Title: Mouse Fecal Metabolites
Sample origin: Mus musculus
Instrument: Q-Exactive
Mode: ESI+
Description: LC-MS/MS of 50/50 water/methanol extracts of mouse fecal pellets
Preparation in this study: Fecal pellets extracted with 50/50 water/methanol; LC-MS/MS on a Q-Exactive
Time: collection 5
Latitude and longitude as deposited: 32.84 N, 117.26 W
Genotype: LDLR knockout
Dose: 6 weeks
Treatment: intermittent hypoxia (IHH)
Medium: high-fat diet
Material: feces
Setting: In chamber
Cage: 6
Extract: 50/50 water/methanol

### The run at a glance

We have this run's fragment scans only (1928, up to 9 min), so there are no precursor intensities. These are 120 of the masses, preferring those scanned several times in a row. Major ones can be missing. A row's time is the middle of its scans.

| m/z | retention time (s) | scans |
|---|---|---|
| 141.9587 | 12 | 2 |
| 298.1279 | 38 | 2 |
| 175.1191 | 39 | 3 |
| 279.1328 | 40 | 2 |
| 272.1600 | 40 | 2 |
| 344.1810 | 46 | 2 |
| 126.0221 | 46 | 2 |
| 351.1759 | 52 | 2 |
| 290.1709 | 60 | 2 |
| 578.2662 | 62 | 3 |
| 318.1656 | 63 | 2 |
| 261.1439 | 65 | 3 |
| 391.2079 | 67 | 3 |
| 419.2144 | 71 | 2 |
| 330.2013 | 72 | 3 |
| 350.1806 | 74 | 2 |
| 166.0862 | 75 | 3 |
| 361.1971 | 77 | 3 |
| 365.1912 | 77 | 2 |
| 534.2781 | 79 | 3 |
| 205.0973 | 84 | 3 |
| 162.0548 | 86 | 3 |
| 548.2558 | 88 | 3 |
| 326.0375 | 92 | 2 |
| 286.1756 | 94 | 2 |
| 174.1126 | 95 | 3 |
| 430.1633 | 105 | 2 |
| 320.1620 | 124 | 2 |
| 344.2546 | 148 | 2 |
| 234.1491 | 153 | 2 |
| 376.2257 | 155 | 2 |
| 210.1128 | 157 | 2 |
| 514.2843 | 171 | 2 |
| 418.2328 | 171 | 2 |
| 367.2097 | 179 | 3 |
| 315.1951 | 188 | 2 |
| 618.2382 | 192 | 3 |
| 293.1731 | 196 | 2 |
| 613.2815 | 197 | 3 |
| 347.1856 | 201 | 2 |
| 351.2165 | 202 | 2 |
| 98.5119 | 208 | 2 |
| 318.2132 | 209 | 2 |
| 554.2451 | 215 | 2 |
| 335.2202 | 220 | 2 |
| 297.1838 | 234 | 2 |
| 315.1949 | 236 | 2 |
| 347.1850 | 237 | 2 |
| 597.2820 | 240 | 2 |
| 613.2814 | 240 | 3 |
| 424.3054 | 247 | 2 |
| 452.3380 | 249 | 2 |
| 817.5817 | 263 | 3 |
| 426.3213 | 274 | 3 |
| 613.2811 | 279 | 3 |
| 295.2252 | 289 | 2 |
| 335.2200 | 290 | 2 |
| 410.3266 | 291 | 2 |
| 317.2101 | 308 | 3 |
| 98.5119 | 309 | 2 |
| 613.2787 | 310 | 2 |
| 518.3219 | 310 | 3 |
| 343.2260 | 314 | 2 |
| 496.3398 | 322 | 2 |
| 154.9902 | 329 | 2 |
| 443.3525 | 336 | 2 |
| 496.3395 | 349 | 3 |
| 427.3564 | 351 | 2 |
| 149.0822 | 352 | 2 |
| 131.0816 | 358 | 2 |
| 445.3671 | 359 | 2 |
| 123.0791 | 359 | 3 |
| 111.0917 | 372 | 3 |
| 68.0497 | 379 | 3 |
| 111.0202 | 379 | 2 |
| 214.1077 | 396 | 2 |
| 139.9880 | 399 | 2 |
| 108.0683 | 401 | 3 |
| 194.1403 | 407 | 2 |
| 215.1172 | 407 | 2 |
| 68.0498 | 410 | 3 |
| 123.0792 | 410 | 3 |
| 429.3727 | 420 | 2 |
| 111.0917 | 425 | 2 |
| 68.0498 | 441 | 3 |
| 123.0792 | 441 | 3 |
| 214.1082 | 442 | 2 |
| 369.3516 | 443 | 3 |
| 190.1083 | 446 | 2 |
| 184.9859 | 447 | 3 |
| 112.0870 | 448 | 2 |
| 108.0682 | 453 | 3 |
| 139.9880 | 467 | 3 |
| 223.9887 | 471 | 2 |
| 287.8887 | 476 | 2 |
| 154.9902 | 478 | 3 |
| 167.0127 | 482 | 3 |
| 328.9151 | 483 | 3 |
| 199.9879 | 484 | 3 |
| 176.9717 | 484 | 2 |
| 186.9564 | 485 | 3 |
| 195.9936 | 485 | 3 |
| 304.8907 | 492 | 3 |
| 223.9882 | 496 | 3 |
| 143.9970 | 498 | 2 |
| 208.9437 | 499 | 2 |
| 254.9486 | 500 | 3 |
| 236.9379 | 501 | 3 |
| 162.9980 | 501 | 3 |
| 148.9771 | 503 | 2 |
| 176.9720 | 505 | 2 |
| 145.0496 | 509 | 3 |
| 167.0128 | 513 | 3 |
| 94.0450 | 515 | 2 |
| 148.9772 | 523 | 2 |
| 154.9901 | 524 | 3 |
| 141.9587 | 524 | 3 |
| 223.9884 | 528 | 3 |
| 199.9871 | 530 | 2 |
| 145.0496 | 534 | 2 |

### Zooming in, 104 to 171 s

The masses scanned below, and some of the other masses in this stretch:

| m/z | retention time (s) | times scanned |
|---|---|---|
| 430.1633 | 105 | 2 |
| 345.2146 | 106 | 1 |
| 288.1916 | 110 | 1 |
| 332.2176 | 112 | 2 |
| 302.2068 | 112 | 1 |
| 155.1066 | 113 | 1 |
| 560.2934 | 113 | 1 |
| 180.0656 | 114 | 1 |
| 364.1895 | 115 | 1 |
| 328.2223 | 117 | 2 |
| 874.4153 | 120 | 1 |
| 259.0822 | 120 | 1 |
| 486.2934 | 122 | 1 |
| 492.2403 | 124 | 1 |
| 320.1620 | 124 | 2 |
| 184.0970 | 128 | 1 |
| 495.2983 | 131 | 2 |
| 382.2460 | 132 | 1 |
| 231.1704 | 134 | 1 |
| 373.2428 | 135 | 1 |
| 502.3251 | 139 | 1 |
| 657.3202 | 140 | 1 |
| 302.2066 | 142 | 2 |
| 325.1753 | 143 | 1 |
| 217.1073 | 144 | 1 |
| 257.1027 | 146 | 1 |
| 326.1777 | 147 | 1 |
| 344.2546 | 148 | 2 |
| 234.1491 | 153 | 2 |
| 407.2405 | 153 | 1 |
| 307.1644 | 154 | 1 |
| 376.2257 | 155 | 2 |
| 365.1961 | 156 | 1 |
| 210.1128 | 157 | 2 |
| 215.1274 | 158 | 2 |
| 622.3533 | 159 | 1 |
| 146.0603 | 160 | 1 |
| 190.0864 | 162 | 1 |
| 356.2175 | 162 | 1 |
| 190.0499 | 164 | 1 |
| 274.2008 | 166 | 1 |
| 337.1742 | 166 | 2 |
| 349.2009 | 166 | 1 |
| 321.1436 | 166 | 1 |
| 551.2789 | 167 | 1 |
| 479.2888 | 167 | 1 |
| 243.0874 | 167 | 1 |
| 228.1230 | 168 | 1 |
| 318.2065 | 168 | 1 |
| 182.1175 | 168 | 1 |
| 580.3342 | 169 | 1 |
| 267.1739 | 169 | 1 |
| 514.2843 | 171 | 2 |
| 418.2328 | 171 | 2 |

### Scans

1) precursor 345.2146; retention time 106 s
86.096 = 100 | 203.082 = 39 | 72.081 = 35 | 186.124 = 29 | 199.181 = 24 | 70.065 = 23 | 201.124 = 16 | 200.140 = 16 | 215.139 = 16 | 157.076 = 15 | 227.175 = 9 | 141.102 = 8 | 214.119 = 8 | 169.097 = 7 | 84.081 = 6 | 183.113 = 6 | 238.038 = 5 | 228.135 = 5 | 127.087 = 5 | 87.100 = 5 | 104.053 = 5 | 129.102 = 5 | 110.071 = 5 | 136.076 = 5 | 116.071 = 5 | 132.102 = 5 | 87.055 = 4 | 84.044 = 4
Likely formula C15H28N4O5 ([M+H]+, ion C15H29N4O5+). (p = 0.97).
Possible structures for C15H28N4O5 [M+H]+ (probability):
- Leu-Asn-Val, CC(C)CC(N)C(=O)NC(CC(N)=O)C(=O)NC(C(=O)O)C(C)C (11%)
- Ile-Asn-Val, CCC(C)C(N)C(=O)NC(CC(N)=O)C(=O)NC(C(=O)O)C(C)C (10%)
- something else (79%)
Peak formulas, by exact mass:
- 70.065 = C4H8N+
- 72.081 = C4H10N+
- 84.044 = C4H6NO+
- 84.081 = C5H10N+
- 86.096 = C5H12N+
- 87.055 = C3H7N2O+
- 110.071 = C5H8N3+
- 116.071 = C5H10NO2+
- 127.087 = C6H11N2O+
- 129.102 = C6H13N2O+
- 132.102 = C6H14NO2+
- 136.076 = C8H10NO+
- 141.102 = C7H13N2O+
- 157.076 = C10H9N2+
- 169.097 = C8H13N2O2+ loss of C7H16N2O3
- 183.113 = C9H15N2O2+ loss of C6H14N2O3
- 186.124 = C8H16N3O2+ loss of C7H13NO3
- 199.181 = C11H23N2O+ loss of C4H6N2O4
- 200.140 = C9H18N3O2+ loss of C6H11NO3
- 201.124 = C9H17N2O3+ loss of C6H12N2O2
- 214.119 = C9H16N3O3+ loss of C6H13NO2
- 215.139 = C10H19N2O3+ loss of C5H10N2O2
- 227.175 = C12H23N2O2+ loss of C3H6N2O3
- 228.135 = C10H18N3O3+ loss of C5H11NO2

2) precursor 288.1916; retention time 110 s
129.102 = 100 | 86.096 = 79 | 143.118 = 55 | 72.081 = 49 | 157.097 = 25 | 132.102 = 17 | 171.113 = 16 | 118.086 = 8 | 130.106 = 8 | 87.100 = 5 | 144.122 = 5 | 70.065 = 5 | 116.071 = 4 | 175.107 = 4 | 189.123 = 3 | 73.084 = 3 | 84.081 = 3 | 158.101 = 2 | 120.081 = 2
Likely formula C13H25N3O4 ([M+H]+, ion C13H26N3O4+). (p = 0.96).
Possible structures for C13H25N3O4 [M+H]+ (probability):
- Gly-Val-Leu, CC(C)CC(NC(=O)C(NC(=O)CN)C(C)C)C(=O)O (32%)
- Gly-Val-Ile, CCC(C)C(NC(=O)C(NC(=O)CN)C(C)C)C(=O)O (7%)
- something else (61%)
Peak formulas, by exact mass:
- 70.065 = C4H8N+
- 72.081 = C4H10N+
- 86.096 = C5H12N+
- 116.071 = C5H10NO2+ loss of C8H16N2O2
- 118.086 = C5H12NO2+ loss of C8H14N2O2
- 129.102 = C6H13N2O+ loss of C7H13NO3
- 132.102 = C6H14NO2+ loss of C7H12N2O2
- 143.118 = C7H15N2O+ loss of C6H11NO3
- 157.097 = C7H13N2O2+ loss of C6H13NO2
- 171.113 = C8H15N2O2+ loss of C5H11NO2

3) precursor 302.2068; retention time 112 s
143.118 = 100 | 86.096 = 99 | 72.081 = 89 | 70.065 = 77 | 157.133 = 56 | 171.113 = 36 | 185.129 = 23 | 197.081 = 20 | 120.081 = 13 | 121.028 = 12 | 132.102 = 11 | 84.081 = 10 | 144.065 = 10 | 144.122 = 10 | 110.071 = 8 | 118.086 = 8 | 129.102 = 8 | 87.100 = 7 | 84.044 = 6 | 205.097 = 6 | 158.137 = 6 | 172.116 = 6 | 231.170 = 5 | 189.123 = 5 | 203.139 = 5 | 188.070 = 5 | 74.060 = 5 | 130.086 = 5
Likely formula C14H27N3O4 ([M+H]+, ion C14H28N3O4+). (p = 0.96).
Possible structures for C14H27N3O4 [M+H]+ (probability):
- Ala-Val-Ile, CCC(C)C(NC(=O)C(NC(=O)C(C)N)C(C)C)C(=O)O (17%)
- Ala-Val-Leu, CC(C)CC(NC(=O)C(NC(=O)C(C)N)C(C)C)C(=O)O (12%)
- something else (71%)
Peak formulas, by exact mass:
- 70.065 = C4H8N+
- 72.081 = C4H10N+
- 74.060 = C3H8NO+
- 84.044 = C4H6NO+
- 84.081 = C5H10N+
- 86.096 = C5H12N+
- 110.071 = C5H8N3+ loss of C9H20O4
- 118.086 = C5H12NO2+ loss of C9H16N2O2
- 120.081 = C8H10N+
- 121.028 = C7H5O2+
- 129.102 = C6H13N2O+ loss of C8H15NO3
- 130.086 = C6H12NO2+ loss of C8H16N2O2
- 132.102 = C6H14NO2+ loss of C8H14N2O2
- 143.118 = C7H15N2O+ loss of C7H13NO3
- 144.065 = C6H10NO3+ loss of C8H18N2O
- 157.133 = C8H17N2O+ loss of C6H11NO3
- 171.113 = C8H15N2O2+ loss of C6H13NO2
- 185.129 = C9H17N2O2+ loss of C5H11NO2
- 189.123 = C8H17N2O3+ loss of C6H11NO
- 203.139 = C9H19N2O3+ loss of C5H9NO
- 231.170 = C11H23N2O3+ loss of C3H5NO

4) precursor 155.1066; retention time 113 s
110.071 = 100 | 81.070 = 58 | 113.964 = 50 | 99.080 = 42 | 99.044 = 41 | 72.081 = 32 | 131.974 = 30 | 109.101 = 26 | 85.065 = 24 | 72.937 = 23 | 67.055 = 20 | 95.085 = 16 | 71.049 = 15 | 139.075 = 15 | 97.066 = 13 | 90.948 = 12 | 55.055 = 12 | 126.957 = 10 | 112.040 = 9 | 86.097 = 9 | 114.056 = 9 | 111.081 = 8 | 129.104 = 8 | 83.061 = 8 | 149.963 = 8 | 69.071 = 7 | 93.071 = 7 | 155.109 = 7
Likely formula C9H14O2 ([M+H]+, ion C9H15O2+). (p = 0.91).
Peak formulas, by exact mass:
- 55.055 = C4H7+ loss of C5H8O2
- 67.055 = C5H7+ loss of C4H8O2
- 69.071 = C5H9+ loss of C4H6O2
- 71.049 = C4H7O+ loss of C5H8O
- 81.070 = C6H9+ loss of C3H6O2
- 85.065 = C5H9O+ loss of C4H6O
- 93.071 = C7H9+ loss of C2H6O2
- 95.085 = C7H11+ loss of C2H4O2
- 97.066 = C6H9O+ loss of C3H6O
- 99.044 = C5H7O2+ loss of C4H8
- 99.080 = C6H11O+ loss of C3H4O
- 109.101 = C8H13+ loss of CH2O2
- 111.081 = C7H11O+ loss of C2H4O
- 139.075 = C8H11O2+ loss of CH4

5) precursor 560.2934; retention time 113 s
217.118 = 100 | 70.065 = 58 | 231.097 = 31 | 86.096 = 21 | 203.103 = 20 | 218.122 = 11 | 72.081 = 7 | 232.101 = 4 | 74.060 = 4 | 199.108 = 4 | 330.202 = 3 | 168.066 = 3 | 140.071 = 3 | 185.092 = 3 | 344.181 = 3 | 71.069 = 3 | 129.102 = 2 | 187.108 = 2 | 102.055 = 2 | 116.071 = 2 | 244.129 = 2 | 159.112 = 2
Likely formula C24H41N5O10 ([M+H]+, ion C24H42N5O10+). (p = 0.98).
Possible structures for C24H41N5O10 [M+H]+ (probability):
- CCC(C)C(NC(=O)C(CCC(=O)O)NC(=O)C(N)C(C)O)C(=O)N1CCCC1C(=O)NC(C(=O)O)C(C)O (in silico) (20%)
- something else (80%)
Peak formulas, by exact mass:
- 70.065 = C4H8N+
- 72.081 = C4H10N+
- 86.096 = C5H12N+
- 203.103 = C8H15N2O4+
- 217.118 = C9H17N2O4+
- 231.097 = C9H15N2O5+

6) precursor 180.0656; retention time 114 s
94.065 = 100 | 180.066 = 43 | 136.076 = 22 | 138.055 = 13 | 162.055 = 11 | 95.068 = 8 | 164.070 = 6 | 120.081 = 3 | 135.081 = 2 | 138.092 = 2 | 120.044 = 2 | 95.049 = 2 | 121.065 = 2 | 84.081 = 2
C9H9NO3, [M+H]+: 4-Acetamidobenzoic acid or an isomer (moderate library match). CC(=O)Nc1ccc(C(=O)O)cc1.
Peak formulas, by exact mass:
- 94.065 = C6H8N+ loss of C3H2O3
- 120.044 = C7H6NO+ loss of C2H4O2
- 136.076 = C8H10NO+ loss of CO2
- 138.055 = C7H8NO2+ loss of C2H2O
- 162.055 = C9H8NO2+ loss of H2O
- 180.066 = C9H10NO3+ precursor

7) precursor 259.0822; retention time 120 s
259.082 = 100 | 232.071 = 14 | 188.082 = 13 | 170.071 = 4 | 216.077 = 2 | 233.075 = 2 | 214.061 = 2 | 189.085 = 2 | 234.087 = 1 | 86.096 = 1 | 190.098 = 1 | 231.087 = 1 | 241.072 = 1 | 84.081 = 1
Likely formula C12H10N4O3 ([M+H]+, ion C12H11N4O3+). (p = 0.96). Class: Pteridines and derivatives.
Possible structures for C12H10N4O3 [M+H]+ (probability):
- 8-methoxy-7-methyl-1H-benzo[g]pteridine-2,4-dione, COc1cc2nc3[nH]c(=O)[nH]c(=O)c3nc2cc1C (9%)
- 11-hydroxylumichrome, Cc1cc2nc3[nH]c(=O)[nH]c(=O)c3nc2cc1CO (7%)
- something else (84%)
Peak formulas, by exact mass:
- 170.071 = C10H8N3+ loss of C2H3NO3
- 188.082 = C10H10N3O+ loss of C2HNO2
- 214.061 = C11H8N3O2+ loss of CH3NO
- 216.077 = C11H10N3O2+ loss of HNCO
- 231.087 = C11H11N4O2+ loss of CO
- 232.071 = C11H10N3O3+ loss of HCN
- 241.072 = C12H9N4O2+ loss of H2O
- 259.082 = C12H11N4O3+ precursor

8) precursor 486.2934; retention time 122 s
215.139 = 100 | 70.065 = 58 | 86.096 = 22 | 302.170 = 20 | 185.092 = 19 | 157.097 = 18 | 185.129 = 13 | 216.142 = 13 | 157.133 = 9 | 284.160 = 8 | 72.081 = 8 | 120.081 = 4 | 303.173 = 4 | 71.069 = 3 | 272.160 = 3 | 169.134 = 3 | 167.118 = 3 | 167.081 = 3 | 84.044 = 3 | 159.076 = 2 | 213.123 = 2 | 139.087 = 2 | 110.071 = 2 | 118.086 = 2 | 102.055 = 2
Likely formula C22H39N5O7 ([M+H]+, ion C22H40N5O7+). (p = 1.00).
Possible structures for C22H39N5O7 [M+H]+ (probability):
- CC(C)CC(NC(=O)C(C)N)C(=O)NC(CO)C(=O)N1CCCC1C(=O)NC(C(=O)O)C(C)C (in silico) (6%)
- CC(C)CC(N)C(=O)NC(C)C(=O)NC(CO)C(=O)N1CCCC1C(=O)NC(C(=O)O)C(C)C (in silico) (6%)
- something else (88%)
Peak formulas, by exact mass:
- 70.065 = C4H8N+
- 72.081 = C4H10N+
- 86.096 = C5H12N+
- 157.097 = C7H13N2O2+
- 157.133 = C8H17N2O+
- 185.092 = C8H13N2O3+
- 185.129 = C9H17N2O2+
- 215.139 = C10H19N2O3+
- 284.160 = C13H22N3O4+
- 302.170 = C13H24N3O5+ loss of C9H16N2O2

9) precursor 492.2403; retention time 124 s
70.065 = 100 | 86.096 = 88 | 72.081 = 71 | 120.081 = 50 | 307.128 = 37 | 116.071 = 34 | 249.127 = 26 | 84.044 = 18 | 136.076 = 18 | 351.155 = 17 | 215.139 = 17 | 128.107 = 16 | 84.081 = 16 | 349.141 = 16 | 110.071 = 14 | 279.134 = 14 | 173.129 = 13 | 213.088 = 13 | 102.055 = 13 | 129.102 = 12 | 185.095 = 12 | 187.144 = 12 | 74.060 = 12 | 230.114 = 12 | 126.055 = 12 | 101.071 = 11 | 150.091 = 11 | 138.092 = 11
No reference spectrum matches. No formula scored well. Small ions: 120.081 C8H10N+, 116.071 C5H10NO2+, 102.055 C4H8NO2+, 101.071 C4H9N2O+, 86.096 C5H12N+, 84.081 C5H10N+, 84.044 C4H6NO+, 74.060 C3H8NO+, 72.081 C4H10N+, 70.065 C4H8N+.

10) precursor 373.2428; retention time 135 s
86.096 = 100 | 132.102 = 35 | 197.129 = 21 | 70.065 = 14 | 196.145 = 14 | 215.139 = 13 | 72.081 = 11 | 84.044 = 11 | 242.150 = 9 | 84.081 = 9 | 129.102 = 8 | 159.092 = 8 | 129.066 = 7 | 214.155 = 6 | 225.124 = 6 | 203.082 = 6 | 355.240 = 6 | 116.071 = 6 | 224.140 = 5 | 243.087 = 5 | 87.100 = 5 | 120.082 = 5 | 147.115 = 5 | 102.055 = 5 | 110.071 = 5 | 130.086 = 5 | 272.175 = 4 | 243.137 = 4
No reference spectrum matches. No formula scored well. Small ions: 116.071 C5H10NO2+, 86.096 C5H12N+, 84.081 C5H10N+, 84.044 C4H6NO+, 72.081 C4H10N+, 70.065 C4H8N+.

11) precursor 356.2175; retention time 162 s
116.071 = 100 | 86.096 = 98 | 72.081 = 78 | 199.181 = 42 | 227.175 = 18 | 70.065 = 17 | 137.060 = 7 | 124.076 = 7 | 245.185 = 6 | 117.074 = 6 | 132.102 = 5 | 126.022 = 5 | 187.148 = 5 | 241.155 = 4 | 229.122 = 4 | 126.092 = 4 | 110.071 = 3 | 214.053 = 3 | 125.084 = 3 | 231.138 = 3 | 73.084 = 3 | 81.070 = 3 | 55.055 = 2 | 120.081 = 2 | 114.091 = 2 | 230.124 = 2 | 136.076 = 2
Likely formula C17H29N3O5 ([M+H]+, ion C17H30N3O5+). (p = 0.96).
Possible structures for C17H29N3O5 [M+H]+ (probability):
- CC(C)CC(NC=O)C(=O)NC(C(=O)N1CCCC1C(=O)O)C(C)C (in silico) (6%)
- CCC(C)C(NC=O)C(=O)NC(C(=O)N1CCCC1C(=O)O)C(C)C (in silico) (4%)
- something else (90%)
Peak formulas, by exact mass:
- 70.065 = C4H8N+
- 72.081 = C4H10N+
- 86.096 = C5H12N+
- 116.071 = C5H10NO2+
- 124.076 = C7H10NO+
- 132.102 = C6H14NO2+
- 137.060 = C8H9O2+
- 187.148 = C14H19+ loss of C3H11N3O5
- 199.181 = C11H23N2O+ loss of C6H7NO4
- 227.175 = C12H23N2O2+ loss of C5H7NO3
- 245.185 = C12H25N2O3+ loss of C5H5NO2

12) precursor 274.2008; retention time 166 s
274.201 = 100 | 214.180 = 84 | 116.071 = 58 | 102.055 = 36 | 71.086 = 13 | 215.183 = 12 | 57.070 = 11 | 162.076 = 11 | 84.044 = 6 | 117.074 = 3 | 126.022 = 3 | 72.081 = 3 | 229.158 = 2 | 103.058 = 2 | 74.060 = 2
Likely formula C14H27NO4 ([M+H]+, ion C14H28NO4+). (p = 0.89).
Peak formulas, by exact mass:
- 57.070 = C4H9+
- 71.086 = C5H11+
- 84.044 = C4H6NO+ loss of C10H22O3
- 102.055 = C4H8NO2+ loss of C10H20O2
- 116.071 = C5H10NO2+ loss of C9H18O2
- 162.076 = C6H12NO4+ loss of C8H16
- 214.180 = C12H24NO2+ loss of C2H4O2
- 274.201 = C14H28NO4+ precursor

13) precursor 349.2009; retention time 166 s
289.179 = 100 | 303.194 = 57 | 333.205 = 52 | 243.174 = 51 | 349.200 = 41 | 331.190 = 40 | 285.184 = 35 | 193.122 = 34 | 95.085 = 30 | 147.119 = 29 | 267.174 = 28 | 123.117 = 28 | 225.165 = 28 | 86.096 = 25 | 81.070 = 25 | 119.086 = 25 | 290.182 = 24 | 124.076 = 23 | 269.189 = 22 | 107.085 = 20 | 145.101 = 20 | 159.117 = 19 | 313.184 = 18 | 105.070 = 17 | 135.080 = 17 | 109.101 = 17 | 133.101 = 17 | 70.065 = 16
Precursor ion composition C20H29O5+; no structure assigned.
Peak formulas, by exact mass:
- 81.070 = C6H9+
- 95.085 = C7H11+
- 105.070 = C8H9+
- 107.085 = C8H11+
- 109.101 = C8H13+
- 119.086 = C9H11+
- 123.117 = C9H15+
- 133.101 = C10H13+
- 135.080 = C9H11O+
- 145.101 = C11H13+
- 159.117 = C12H15+ loss of C8H14O5
- 193.122 = C12H17O2+ loss of C8H12O3
- 225.165 = C17H21+ loss of C3H8O5
- 243.174 = C17H23O+ loss of C3H6O4
- 267.174 = C19H23O+
- 269.189 = C19H25O+ loss of CH4O4
- 285.184 = C19H25O2+ loss of CH2O2 + H2O
- 289.179 = C18H25O3+ loss of C2H4O2
- 303.194 = C19H27O3+ loss of CH2O2
- 331.190 = C20H27O4+ loss of H2O
- 349.200 = C20H29O5+ precursor

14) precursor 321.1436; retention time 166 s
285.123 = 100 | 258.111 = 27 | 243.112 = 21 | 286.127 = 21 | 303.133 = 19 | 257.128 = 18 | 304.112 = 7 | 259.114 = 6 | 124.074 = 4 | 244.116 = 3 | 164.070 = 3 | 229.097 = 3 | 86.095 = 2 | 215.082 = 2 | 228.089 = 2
Likely formula C16H20N2O5 ([M+H]+, ion C16H21N2O5+). (p = 0.90).
Peak formulas, by exact mass:
- 243.112 = C14H15N2O2+ loss of C2H6O3
- 257.128 = C15H17N2O2+ loss of CH2O2 + H2O
- 258.111 = C15H16NO3+ loss of CH5NO2
- 285.123 = C16H17N2O3+ loss of 2 H2O
- 303.133 = C16H19N2O4+ loss of H2O

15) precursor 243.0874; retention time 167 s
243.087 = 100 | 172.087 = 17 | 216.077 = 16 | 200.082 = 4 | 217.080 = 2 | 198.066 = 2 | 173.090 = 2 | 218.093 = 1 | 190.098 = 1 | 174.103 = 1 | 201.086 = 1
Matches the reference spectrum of lumichrome. Formula C12H10N4O2, ion [M+H]+, structure Cc1cc2nc3nc(O)nc(O)c3nc2cc1C.
Peak formulas, by exact mass:
- 172.087 = C10H10N3+ loss of C2HNO2
- 198.066 = C11H8N3O+ loss of CH3NO
- 200.082 = C11H10N3O+ loss of HNCO
- 216.077 = C11H10N3O2+ loss of HCN
- 243.087 = C12H11N4O2+ precursor

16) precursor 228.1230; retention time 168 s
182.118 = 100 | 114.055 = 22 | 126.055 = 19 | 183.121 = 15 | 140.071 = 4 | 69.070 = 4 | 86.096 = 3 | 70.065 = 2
Likely formula C11H17NO4 ([M+H]+, ion C11H18NO4+). (p = 0.99). Class: Carboxylic acids and derivatives.
Possible structures for C11H17NO4 [M+H]+ (probability):
- 2-(2,6-dioxopiperidin-1-yl)-4-methylpentanoic acid, CC(C)CC(C(=O)O)N1C(=O)CCCC1=O (15%)
- 2-(2,6-dioxopiperidin-1-yl)-3-methylpentanoic acid, CCC(C)C(C(=O)O)N1C(=O)CCCC1=O (14%)
- 2-(2,6-dioxopiperidin-1-yl)hexanoic acid, CCCCC(C(=O)O)N1C(=O)CCCC1=O (8%)
- something else (63%)
Peak formulas, by exact mass:
- 114.055 = C5H8NO2+ loss of C6H10O2
- 126.055 = C6H8NO2+ loss of C5H10O2
- 140.071 = C7H10NO2+ loss of C4H8O2
- 182.118 = C10H16NO2+ loss of CH2O2

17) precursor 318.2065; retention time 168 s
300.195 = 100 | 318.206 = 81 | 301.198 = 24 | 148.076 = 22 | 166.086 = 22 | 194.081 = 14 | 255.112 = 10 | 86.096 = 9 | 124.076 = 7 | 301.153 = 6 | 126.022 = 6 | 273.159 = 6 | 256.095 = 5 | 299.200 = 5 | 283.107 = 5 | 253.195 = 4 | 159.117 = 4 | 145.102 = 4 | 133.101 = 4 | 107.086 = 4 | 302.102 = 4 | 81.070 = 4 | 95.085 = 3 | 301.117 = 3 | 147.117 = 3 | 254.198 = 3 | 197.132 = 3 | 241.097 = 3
The ion is C19H28NO3+. (p = 1.00).
Peak formulas, by exact mass:
- 86.096 = C5H12N+
- 124.076 = C7H10NO+ loss of C12H18O2
- 145.102 = C11H13+ loss of C8H15NO3
- 148.076 = C9H10NO+ loss of C10H18O2
- 159.117 = C12H15+ loss of C7H13NO3
- 166.086 = C9H12NO2+ loss of C10H16O
- 194.081 = C10H12NO3+ loss of C9H16
- 300.195 = C19H26NO2+ loss of H2O
- 318.206 = C19H28NO3+ precursor

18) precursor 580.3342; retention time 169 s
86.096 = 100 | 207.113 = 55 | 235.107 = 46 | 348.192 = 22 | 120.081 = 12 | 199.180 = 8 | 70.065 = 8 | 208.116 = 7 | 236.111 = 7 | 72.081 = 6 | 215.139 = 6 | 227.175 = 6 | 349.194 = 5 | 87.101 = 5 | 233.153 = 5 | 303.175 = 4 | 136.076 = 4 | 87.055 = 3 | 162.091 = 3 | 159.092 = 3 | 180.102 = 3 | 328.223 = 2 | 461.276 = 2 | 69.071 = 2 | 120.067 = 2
Likely formula C28H45N5O8 ([M+H]+, ion C28H46N5O8+). (p = 0.95).
Peak formulas, by exact mass:
- 70.065 = C4H8N+
- 72.081 = C4H10N+
- 86.096 = C5H12N+
- 120.081 = C8H10N+
- 199.180 = C11H23N2O+
- 207.113 = C11H15N2O2+
- 215.139 = C10H19N2O3+
- 227.175 = C12H23N2O2+
- 233.153 = C15H21O2+
- 235.107 = C12H15N2O3+
- 348.192 = C18H26N3O4+

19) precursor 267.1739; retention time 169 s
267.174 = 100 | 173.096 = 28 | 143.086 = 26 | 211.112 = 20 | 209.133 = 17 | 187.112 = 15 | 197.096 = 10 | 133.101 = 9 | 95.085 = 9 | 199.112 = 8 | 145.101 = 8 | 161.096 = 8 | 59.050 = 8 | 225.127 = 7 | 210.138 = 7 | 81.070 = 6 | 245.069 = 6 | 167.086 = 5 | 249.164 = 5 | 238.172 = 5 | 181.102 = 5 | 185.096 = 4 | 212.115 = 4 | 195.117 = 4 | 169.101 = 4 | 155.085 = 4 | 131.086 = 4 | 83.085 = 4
The ion is C19H23O+. (p = 0.99).
Peak formulas, by exact mass:
- 59.050 = C3H7O+
- 81.070 = C6H9+ loss of C13H14O
- 83.085 = C6H11+ loss of C13H12O
- 95.085 = C7H11+ loss of C12H12O
- 131.086 = C10H11+ loss of C9H12O
- 133.101 = C10H13+ loss of C9H10O
- 143.086 = C11H11+ loss of C8H12O
- 145.101 = C11H13+ loss of C8H10O
- 155.085 = C12H11+ loss of C7H12O
- 161.096 = C11H13O+ loss of C8H10
- 167.086 = C13H11+ loss of C6H12O
- 169.101 = C13H13+ loss of C6H10O
- 173.096 = C12H13O+ loss of C7H10
- 181.102 = C14H13+ loss of C5H10O
- 185.096 = C13H13O+ loss of C6H10
- 187.112 = C13H15O+ loss of C6H8
- 195.117 = C15H15+ loss of C4H8O
- 197.096 = C14H13O+ loss of C5H10
- 199.112 = C14H15O+ loss of C5H8
- 209.133 = C16H17+ loss of C3H6O
- 211.112 = C15H15O+ loss of C4H8
- 225.127 = C16H17O+ loss of C3H6
- 249.164 = C19H21+ loss of H2O
- 267.174 = C19H23O+ precursor

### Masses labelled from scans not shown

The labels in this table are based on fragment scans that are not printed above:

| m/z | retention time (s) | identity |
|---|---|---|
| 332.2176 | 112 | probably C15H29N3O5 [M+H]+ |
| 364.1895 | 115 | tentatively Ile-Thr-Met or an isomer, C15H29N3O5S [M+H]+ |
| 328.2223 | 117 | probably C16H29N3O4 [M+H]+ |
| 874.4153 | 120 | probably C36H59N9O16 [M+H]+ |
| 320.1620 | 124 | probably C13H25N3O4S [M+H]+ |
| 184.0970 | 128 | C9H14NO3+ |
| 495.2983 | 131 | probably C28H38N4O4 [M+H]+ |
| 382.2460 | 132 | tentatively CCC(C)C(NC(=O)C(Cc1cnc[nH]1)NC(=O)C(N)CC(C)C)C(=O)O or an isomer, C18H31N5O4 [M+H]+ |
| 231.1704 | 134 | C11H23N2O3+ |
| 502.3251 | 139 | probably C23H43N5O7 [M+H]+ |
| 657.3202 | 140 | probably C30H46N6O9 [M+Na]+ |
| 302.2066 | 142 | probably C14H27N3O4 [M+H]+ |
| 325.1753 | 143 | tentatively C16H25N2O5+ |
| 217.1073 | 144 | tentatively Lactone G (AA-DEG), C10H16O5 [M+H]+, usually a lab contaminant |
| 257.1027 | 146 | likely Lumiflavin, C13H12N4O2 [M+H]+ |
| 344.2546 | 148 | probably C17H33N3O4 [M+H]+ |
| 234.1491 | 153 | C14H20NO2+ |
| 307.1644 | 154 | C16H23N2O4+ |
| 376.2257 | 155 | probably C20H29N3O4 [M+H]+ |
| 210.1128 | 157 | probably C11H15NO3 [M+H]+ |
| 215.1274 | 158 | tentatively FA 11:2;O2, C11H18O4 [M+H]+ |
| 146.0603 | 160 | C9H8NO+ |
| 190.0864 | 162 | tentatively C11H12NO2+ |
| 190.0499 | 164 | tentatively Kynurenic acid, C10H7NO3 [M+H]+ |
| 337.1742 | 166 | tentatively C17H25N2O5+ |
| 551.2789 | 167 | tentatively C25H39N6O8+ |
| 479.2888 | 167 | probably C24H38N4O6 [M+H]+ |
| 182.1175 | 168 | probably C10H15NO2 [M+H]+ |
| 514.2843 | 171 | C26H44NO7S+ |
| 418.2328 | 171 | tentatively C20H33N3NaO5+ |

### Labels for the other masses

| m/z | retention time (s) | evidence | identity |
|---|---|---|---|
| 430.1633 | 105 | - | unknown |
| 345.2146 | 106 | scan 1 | probably C15H28N4O5 [M+H]+ |
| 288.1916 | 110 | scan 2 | probably C13H25N3O4 [M+H]+ |
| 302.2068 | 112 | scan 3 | probably C14H27N3O4 [M+H]+ |
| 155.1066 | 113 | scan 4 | probably C9H14O2 [M+H]+ |
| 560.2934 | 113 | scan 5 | probably C24H41N5O10 [M+H]+ |
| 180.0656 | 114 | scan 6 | tentatively 4-Acetamidobenzoic acid or an isomer, C9H9NO3 [M+H]+ |
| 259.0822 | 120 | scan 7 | probably C12H10N4O3 [M+H]+ |
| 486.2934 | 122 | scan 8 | probably C22H39N5O7 [M+H]+ |
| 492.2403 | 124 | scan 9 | unknown |
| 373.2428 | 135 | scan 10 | unknown |
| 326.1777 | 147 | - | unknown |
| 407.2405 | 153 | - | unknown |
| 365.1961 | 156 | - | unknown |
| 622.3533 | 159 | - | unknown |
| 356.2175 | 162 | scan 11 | probably C17H29N3O5 [M+H]+ |
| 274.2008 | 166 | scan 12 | probably C14H27NO4 [M+H]+ |
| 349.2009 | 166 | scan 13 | C20H29O5+ |
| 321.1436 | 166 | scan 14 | probably C16H20N2O5 [M+H]+ |
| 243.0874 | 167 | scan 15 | putatively lumichrome, C12H10N4O2 [M+H]+ |
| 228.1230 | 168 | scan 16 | probably C11H17NO4 [M+H]+ |
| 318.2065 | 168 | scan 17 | C19H28NO3+ |
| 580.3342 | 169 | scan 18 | probably C28H45N5O8 [M+H]+ |
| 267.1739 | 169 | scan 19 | C19H23O+ |